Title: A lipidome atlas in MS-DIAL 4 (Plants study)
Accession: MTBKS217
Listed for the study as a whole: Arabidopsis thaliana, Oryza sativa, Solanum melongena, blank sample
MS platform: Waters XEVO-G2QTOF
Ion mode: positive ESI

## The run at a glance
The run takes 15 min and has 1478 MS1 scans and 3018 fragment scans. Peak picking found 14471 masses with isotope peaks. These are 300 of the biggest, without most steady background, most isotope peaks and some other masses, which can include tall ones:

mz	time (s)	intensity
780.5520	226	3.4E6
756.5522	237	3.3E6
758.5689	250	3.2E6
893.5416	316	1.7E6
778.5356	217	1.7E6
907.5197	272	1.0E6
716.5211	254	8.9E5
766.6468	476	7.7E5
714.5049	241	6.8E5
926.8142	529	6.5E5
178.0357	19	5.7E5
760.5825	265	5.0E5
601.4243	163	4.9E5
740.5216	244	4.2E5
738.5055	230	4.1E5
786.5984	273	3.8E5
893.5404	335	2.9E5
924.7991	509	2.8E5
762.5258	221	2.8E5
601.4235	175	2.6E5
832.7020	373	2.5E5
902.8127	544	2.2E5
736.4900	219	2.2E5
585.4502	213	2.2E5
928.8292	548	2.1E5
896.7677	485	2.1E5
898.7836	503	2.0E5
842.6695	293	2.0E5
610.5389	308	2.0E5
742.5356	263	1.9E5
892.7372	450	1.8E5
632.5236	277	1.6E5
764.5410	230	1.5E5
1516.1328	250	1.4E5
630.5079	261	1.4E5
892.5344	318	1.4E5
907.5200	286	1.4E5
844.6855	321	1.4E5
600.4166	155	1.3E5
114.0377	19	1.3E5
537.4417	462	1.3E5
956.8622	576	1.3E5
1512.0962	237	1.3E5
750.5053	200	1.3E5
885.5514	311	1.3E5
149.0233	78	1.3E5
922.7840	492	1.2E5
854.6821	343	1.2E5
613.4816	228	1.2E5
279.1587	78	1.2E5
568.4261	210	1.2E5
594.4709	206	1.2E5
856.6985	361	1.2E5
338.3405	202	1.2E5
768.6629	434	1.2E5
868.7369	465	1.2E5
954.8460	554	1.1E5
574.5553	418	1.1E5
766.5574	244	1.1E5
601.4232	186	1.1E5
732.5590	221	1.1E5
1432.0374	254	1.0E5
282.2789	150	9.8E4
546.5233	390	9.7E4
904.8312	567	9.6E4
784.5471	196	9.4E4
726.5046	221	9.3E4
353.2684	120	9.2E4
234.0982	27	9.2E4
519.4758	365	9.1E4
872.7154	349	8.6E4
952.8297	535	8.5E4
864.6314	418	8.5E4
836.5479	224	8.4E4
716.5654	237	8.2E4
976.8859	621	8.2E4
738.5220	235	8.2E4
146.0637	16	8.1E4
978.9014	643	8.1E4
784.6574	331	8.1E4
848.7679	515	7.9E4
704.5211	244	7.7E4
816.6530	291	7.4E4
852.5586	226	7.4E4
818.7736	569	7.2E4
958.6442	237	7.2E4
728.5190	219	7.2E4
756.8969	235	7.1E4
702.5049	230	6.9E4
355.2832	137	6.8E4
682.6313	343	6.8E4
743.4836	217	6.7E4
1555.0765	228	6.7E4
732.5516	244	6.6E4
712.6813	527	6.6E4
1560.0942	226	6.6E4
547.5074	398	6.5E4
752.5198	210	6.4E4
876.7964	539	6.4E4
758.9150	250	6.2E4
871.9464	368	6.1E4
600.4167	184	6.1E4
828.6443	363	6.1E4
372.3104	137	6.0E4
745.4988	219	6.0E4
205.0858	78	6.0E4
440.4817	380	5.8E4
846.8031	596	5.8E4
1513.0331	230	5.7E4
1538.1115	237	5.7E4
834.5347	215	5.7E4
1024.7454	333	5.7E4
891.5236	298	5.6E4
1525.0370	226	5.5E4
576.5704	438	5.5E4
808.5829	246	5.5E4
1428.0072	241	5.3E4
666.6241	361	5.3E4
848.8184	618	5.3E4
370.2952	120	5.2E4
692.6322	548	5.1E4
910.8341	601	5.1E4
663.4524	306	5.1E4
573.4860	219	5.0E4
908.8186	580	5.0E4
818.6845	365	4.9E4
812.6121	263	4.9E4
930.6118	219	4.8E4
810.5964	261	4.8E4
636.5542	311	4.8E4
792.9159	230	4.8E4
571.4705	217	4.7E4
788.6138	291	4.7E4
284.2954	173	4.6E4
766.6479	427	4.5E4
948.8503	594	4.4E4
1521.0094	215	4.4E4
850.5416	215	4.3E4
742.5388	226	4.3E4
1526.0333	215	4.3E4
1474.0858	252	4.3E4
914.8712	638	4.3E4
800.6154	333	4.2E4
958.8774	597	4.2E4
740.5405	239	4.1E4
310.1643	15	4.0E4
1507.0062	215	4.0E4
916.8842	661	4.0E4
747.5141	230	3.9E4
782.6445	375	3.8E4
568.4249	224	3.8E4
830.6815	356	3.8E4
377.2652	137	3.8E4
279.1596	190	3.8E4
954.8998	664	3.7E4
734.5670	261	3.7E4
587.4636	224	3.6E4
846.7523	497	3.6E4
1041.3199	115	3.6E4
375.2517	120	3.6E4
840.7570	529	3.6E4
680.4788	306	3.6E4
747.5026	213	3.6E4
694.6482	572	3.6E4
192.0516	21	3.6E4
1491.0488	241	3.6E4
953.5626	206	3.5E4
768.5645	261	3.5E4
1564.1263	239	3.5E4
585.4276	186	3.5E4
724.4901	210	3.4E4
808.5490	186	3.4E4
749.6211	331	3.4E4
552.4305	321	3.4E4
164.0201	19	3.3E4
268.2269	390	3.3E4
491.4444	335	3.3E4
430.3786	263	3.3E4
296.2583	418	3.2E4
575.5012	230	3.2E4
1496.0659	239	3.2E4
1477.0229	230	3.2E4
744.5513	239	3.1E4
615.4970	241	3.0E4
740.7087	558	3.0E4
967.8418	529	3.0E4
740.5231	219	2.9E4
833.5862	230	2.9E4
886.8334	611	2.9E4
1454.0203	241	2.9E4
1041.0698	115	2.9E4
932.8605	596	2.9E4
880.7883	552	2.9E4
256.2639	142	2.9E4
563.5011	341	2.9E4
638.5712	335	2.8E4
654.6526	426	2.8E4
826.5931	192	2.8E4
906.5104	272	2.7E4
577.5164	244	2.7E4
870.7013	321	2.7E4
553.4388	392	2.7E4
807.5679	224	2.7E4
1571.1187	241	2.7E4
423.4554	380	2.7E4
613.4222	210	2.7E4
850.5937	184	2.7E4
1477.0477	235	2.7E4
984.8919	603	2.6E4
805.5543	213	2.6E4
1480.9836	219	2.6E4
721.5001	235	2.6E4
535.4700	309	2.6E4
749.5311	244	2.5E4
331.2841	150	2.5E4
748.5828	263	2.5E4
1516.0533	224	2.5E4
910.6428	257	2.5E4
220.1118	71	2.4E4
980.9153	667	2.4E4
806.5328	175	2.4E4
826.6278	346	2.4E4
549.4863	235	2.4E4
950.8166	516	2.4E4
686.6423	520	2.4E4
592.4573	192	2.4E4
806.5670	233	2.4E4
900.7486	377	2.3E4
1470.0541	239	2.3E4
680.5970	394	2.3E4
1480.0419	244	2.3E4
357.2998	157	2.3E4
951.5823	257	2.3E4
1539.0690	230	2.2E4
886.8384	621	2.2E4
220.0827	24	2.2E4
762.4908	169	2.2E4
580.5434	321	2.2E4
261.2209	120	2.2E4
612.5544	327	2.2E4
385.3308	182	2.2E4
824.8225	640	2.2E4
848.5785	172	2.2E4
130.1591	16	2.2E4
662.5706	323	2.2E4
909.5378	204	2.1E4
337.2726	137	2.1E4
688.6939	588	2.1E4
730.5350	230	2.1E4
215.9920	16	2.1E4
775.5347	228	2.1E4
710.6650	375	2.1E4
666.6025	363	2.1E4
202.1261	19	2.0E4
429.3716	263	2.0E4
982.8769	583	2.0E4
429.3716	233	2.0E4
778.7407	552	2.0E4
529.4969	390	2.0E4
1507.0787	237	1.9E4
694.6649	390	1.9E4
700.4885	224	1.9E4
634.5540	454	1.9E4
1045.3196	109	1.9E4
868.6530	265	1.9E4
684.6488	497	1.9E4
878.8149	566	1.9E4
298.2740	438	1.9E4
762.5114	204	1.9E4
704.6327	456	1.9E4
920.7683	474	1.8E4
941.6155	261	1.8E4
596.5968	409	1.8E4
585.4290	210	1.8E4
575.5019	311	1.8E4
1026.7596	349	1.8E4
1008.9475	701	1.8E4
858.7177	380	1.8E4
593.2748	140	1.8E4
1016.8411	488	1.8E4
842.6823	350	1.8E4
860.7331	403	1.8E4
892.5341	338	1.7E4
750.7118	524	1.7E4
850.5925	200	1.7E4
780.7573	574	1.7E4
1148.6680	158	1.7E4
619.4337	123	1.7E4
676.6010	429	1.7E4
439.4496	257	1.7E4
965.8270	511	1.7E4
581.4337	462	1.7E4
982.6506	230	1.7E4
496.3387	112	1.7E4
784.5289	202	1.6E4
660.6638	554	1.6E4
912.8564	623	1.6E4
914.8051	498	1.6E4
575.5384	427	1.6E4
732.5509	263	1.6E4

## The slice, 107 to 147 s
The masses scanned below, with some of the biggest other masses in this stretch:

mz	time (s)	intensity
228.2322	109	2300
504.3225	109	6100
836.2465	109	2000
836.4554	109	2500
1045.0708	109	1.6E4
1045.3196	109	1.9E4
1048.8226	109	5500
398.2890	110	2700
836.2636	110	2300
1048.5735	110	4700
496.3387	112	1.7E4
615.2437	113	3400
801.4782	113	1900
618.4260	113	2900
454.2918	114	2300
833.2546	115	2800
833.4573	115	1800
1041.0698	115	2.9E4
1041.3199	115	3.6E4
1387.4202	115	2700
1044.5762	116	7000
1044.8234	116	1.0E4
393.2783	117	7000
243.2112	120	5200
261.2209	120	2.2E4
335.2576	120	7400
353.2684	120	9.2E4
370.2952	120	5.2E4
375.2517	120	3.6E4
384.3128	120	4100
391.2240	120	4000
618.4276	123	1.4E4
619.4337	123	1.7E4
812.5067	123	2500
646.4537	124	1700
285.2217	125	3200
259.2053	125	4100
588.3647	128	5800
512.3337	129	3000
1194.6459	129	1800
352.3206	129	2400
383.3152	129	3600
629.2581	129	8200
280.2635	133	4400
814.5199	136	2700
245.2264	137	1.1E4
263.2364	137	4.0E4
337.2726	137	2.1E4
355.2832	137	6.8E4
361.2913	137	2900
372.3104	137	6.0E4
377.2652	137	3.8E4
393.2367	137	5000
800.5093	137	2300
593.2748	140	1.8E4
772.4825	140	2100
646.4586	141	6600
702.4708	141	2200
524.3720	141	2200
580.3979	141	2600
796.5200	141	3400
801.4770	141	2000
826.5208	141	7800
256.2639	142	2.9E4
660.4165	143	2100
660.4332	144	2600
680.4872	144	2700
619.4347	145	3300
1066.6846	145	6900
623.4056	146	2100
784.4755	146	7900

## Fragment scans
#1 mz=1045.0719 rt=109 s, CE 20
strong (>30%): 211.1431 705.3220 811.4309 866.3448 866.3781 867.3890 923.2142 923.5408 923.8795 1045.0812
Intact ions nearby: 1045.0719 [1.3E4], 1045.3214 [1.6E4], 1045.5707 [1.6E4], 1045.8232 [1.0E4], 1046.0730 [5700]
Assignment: Reads as multiply charged ion. Another ion of the same compound would help confirm this. The spectrum may be mixed.

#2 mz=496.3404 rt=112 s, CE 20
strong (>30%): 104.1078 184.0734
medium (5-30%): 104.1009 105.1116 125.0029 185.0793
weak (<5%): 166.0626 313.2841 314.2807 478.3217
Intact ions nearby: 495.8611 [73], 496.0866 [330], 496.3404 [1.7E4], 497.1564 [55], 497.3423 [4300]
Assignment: lysophosphatidylcholine; LPC 16:0; C24H50NO7P; [M+H]+.
Peak formulas, by exact mass: 184.0734: C5H15NO4P+; 166.0626: C5H13NO3P+; 104.1078: C5H14NO+

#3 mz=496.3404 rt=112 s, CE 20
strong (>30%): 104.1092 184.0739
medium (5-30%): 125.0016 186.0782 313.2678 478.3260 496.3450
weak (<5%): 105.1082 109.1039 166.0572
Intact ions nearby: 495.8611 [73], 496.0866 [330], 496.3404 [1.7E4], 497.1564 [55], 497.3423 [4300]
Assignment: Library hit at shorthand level: LPC 16:0 | C24H50NO7P | [M+H]+. Branching and the place of the chain on the backbone are not determined. (lysophosphatidylcholine).
Peak formulas, by exact mass: 496.3450: C24H51NO7P+ precursor; 184.0739: C5H15NO4P+

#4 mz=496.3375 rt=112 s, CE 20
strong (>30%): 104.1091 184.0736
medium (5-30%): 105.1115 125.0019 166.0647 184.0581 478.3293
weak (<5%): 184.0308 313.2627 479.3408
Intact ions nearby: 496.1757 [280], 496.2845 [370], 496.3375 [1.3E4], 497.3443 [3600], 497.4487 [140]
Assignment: The ion is C24H51NO7P+. Likely class: Glycerophospholipids.
Peak formulas, by exact mass: 478.3293: C24H49NO6P+ loss of H2O; 184.0736: C5H15NO4P+; 166.0647: C12H8N+

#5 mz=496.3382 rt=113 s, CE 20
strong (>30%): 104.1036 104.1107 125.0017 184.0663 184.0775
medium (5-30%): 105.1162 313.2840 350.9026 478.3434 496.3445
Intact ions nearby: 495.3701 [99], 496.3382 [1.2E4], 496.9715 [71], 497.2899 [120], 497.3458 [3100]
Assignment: The ion is C24H51NO7P+. A better scan would help confirm this. Much of the strong signal is not assigned to this ion.

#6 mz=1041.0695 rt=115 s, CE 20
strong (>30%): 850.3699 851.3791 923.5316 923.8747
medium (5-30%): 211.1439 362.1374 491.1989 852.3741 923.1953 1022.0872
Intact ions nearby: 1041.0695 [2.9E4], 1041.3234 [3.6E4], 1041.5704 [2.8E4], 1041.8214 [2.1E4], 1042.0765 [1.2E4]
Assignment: Reads as multiply charged ion. Another ion of the same compound would help confirm this. The spectrum may be mixed.

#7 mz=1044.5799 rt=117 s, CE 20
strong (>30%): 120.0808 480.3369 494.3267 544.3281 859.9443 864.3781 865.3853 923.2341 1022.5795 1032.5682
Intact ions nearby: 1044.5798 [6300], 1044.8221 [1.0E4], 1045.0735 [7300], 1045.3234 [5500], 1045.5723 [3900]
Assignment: Reads as multiply charged ion. Another ion of the same compound would help confirm this. The spectrum may be mixed.

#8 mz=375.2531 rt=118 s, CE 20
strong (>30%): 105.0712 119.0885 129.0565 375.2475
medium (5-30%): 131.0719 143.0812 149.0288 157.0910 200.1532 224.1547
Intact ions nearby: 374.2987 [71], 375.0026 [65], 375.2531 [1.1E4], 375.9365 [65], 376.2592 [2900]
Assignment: By mass alone: 105.0712 C8H9+.

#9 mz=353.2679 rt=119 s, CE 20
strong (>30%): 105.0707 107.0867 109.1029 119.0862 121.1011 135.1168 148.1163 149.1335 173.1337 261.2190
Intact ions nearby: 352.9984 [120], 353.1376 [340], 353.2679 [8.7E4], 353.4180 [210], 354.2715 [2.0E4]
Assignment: Probably MG 18:3, C21H36O4, as [M+H]+.
Peak formulas, by exact mass: 173.1337: C13H17+; 149.1335: C11H17+; 119.0862: C9H11+; 107.0867: C8H11+; 105.0707: C8H9+

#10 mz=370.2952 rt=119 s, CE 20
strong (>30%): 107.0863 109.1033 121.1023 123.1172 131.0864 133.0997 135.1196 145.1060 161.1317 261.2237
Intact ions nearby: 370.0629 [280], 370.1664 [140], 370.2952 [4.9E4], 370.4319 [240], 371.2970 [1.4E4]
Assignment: Comes out with scan 9, and the two masses fit one molecule, C21H36O4, as [M+H]+ there and [M+NH4]+ here. The ion is then C21H40NO4+.

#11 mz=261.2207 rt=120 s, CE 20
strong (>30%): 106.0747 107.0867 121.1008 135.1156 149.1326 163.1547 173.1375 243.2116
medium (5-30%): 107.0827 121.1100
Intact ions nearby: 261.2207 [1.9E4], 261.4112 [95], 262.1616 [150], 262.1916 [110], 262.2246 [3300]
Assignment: The ion is C18H29O+. Much of the strong signal is not assigned to this ion.

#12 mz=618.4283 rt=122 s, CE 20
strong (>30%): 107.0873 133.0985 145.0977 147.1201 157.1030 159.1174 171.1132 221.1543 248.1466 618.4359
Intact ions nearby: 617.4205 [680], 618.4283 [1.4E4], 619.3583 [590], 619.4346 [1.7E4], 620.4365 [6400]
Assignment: By mass alone: 159.1174 C12H15+.

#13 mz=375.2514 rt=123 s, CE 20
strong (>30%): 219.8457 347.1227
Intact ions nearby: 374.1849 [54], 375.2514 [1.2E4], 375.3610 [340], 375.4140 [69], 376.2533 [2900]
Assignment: Appears at about the same time as scan 9, and together they fit one molecule, C21H36O4, as [M+H]+ there and [M+Na]+ here. So this ion is probably C21H36NaO4+.

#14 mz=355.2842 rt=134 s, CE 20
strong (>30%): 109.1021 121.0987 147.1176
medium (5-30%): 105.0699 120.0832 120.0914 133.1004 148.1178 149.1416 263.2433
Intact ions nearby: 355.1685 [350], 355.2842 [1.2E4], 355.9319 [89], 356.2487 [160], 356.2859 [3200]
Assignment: The ion is C21H39O4+.
Peak formulas, by exact mass: 147.1176: C11H15+; 109.1021: C8H13+; 105.0699: C8H9+

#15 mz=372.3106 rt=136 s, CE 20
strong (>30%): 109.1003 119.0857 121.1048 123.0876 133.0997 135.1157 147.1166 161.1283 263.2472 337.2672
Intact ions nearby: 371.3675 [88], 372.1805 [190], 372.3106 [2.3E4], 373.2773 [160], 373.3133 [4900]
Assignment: Appears at about the same time as scan 14, and together they fit one molecule, C21H38O4, as [M+H]+ there and [M+NH4]+ here. The ion is then C21H42NO4+.

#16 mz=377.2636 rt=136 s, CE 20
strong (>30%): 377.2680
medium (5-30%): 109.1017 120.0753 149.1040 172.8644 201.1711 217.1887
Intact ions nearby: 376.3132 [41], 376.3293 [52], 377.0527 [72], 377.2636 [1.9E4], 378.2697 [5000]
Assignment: Appears at about the same time as scan 14, and together they fit one molecule, C21H38O4, as [M+H]+ there and [M+Na]+ here. The ion is then C21H38NaO4+.

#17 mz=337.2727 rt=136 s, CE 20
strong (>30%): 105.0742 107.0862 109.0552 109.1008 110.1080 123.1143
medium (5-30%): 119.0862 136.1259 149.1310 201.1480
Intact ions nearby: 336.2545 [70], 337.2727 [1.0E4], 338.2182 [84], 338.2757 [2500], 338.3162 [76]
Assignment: Ion formula probably C21H37O3+.

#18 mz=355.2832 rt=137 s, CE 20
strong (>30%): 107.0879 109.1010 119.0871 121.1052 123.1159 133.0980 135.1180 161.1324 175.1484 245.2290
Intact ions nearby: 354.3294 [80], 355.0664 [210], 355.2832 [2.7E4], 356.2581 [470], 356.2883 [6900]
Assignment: The ion is C21H39O4+. Much of the strong signal is not assigned to this ion.

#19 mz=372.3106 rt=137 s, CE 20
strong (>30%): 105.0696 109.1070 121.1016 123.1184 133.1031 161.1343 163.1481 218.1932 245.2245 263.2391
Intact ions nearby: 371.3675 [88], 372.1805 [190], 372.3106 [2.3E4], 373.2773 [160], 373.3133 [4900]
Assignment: Comes out with scan 14, and together they fit one molecule, C21H38O4, as [M+H]+ there and [M+NH4]+ here. The ion is then C21H42NO4+.

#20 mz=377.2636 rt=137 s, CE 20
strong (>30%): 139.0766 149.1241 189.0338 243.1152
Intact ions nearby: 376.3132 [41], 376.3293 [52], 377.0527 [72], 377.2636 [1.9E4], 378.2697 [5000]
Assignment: Appears at about the same time as scan 14, and the two masses fit one molecule, C21H38O4, as [M+H]+ there and [M+Na]+ here. That would make the ion C21H38NaO4+.

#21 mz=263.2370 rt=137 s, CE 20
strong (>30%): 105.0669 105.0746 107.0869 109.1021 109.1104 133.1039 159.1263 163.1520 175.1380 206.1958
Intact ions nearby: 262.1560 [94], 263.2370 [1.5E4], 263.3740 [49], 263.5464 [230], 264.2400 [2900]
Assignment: Ion formula probably C18H31O+. Much of the strong signal is not assigned to this ion.

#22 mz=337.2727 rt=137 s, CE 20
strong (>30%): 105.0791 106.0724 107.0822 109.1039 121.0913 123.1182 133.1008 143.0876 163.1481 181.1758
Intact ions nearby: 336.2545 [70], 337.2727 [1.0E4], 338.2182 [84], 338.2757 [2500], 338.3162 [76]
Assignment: [M+H]+ of C21H36O3; best candidate, uncertain: Pregnanetriol, CC(O)C1(O)CCC2C3CCC4CC(O)CCC4(C)C3CCC21C. Much of the strong signal is not assigned to this ion.

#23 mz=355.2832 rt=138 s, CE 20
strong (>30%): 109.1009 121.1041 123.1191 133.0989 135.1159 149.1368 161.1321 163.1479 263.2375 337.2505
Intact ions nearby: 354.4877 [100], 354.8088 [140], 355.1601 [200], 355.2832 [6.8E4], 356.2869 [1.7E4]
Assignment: The ion is C21H39O4+. A better scan would help confirm this. Much of the strong signal is not assigned to this ion.

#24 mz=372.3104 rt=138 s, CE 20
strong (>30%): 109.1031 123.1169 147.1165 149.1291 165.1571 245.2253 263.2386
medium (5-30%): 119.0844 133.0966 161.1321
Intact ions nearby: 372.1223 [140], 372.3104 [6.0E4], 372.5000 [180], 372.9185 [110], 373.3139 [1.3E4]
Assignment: Elutes with scan 14, and the two masses fit one molecule, C21H38O4, as [M+H]+ there and [M+NH4]+ here. That would make the ion C21H42NO4+.

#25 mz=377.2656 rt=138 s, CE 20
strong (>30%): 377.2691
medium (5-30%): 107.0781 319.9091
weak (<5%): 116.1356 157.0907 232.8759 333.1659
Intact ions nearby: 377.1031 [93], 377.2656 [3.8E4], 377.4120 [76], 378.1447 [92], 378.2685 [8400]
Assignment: Appears at about the same time as scan 14, and together they fit one molecule, C21H38O4, as [M+H]+ there and [M+Na]+ here. That would make the ion C21H38NaO4+.

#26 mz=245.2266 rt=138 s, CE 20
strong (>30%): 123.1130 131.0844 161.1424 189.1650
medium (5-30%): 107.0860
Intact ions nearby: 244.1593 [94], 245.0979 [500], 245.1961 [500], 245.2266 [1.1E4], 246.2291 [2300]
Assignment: The ion is C18H29+. Another ion of the same compound would help confirm this.

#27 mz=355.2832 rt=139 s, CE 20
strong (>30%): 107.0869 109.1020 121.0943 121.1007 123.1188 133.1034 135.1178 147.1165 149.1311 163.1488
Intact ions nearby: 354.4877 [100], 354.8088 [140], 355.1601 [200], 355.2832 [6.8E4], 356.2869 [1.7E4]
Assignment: The ion is C21H39O4+.
Peak formulas, by exact mass: 163.1488: C12H19+; 147.1165: C11H15+; 109.1020: C8H13+; 107.0869: C8H11+

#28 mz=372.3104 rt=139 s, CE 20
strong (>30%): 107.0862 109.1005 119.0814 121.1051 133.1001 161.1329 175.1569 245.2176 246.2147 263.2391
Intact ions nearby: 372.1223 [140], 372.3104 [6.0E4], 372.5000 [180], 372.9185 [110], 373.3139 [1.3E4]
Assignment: Elutes with scan 14, and the two masses fit one molecule, C21H38O4, as [M+H]+ there and [M+NH4]+ here. That would make the ion C21H42NO4+.

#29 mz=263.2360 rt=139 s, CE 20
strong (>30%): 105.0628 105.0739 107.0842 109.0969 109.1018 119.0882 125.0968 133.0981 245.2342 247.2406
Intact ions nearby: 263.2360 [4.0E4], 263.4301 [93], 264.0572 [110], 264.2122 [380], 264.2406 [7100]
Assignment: Comes out with scan 23, whose fragments include this mass, so it may be a piece formed before the scan. From this scan alone: Ion formula probably C18H31O+. Much of the strong signal is not assigned to this ion.

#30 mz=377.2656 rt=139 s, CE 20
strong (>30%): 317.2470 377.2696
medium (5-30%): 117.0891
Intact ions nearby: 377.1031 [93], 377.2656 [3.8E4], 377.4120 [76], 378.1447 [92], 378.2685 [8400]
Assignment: Appears at about the same time as scan 14, and the two masses fit one molecule, C21H38O4, as [M+H]+ there and [M+Na]+ here. So this ion is probably C21H38NaO4+.
Peak formulas, by exact mass: 377.2696: C21H38NaO4+ precursor; 317.2470: C19H34NaO2+ loss of C2H4O2

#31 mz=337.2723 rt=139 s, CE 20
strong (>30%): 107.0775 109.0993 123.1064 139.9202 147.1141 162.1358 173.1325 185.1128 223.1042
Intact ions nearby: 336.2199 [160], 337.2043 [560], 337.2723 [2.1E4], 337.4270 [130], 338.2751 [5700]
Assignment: The ion is C21H37O3+. Another ion of the same compound would help confirm this. Much of the strong signal is not assigned to this ion.

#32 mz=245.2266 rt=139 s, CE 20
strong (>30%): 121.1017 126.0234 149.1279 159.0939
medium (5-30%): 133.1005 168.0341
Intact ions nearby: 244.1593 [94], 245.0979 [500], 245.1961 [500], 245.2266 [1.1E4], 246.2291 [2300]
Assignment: Ion formula probably C18H29+. Much of the strong signal is not assigned to this ion.

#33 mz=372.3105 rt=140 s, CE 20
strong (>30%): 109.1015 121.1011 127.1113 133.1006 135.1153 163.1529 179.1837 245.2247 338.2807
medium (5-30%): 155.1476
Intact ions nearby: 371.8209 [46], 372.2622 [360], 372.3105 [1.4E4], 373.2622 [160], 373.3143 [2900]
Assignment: Appears at about the same time as scan 14, and the two masses fit one molecule, C21H38O4, as [M+H]+ there and [M+NH4]+ here. The ion is then C21H42NO4+.

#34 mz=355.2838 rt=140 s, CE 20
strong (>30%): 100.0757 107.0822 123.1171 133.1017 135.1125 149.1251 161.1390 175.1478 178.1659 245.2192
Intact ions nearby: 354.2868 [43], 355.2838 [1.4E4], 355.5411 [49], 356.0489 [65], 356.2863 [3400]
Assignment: Ion formula probably C21H39O4+. Much of the strong signal is not assigned to this ion.

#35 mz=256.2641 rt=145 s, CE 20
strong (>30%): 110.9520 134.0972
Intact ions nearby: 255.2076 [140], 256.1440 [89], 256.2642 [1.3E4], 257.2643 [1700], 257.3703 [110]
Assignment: Ion formula probably C16H34NO+. A better scan would help confirm this. Much of the strong signal is not assigned to this ion.

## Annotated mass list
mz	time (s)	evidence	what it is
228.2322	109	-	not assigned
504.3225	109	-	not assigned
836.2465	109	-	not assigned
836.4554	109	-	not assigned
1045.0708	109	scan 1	probably a multiply charged ion
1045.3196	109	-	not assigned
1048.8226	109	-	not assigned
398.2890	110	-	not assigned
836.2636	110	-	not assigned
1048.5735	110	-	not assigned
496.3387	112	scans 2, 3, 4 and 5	LPC 16:0, C24H50NO7P [M+H]+
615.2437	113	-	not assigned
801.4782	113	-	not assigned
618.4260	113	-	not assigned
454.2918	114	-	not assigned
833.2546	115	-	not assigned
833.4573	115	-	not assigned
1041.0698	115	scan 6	probably a multiply charged ion
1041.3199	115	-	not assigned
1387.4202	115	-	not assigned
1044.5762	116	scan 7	probably a multiply charged ion
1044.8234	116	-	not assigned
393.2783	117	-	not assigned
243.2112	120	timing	probably an in-source fragment of the molecule that gives 261.2209 (C18H29O+)
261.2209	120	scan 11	probably C18H29O+ (the spectrum may be mixed)
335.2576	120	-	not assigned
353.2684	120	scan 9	likely MG 18:3, C21H36O4 [M+H]+
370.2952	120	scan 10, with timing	probably [M+NH4]+ of the molecule that gives 353.2684 (likely MG 18:3)
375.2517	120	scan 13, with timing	probably [M+Na]+ of the molecule that gives 353.2684 (likely MG 18:3)
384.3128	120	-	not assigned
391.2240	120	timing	probably [M+K]+ of the molecule that gives 353.2684 (likely MG 18:3)
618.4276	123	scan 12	not assigned
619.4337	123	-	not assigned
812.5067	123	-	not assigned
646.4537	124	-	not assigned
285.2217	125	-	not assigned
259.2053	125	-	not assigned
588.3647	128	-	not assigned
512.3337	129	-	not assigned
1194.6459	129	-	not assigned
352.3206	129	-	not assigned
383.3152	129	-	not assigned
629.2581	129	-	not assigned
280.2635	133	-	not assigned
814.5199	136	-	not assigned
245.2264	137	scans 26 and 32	probably C18H29+
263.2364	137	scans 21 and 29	tentatively C18H31O+ (the spectrum may be mixed)
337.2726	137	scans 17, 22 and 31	tentatively Pregnanetriol, C21H36O3 [M+H]+ (the spectrum may be mixed)
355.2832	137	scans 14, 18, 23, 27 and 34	C21H39O4+, which with 377.2652, 372.3104 and 393.2367 fits [M+H]+ of C21H38O4
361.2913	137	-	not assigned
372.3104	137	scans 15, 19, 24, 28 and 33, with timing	probably [M+NH4]+ of the molecule that gives 355.2832 (C21H38O4)
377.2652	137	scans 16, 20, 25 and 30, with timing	probably [M+Na]+ of the molecule that gives 355.2832 (C21H38O4)
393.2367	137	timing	probably [M+K]+ of the molecule that gives 355.2832 (C21H38O4)
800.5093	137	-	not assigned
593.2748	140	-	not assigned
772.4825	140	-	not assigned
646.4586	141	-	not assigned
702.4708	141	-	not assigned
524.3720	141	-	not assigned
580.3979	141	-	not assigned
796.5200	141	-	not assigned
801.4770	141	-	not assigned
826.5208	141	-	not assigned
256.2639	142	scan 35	tentatively C16H34NO+ (the spectrum may be mixed)
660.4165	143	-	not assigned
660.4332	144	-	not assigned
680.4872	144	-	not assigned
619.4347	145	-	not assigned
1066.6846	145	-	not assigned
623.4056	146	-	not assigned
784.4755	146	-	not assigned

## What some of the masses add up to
- At 120 s, 4 masses probably come from one molecule, likely MG 18:3 (C21H36O4): 353.2684 [M+H]+, 375.2517 [M+Na]+, 370.2952 [M+NH4]+ and 391.2240 [M+K]+.
- At 137 s, 4 masses probably come from one molecule, C21H38O4: 355.2832 [M+H]+, 377.2652 [M+Na]+, 372.3104 [M+NH4]+ and 393.2367 [M+K]+.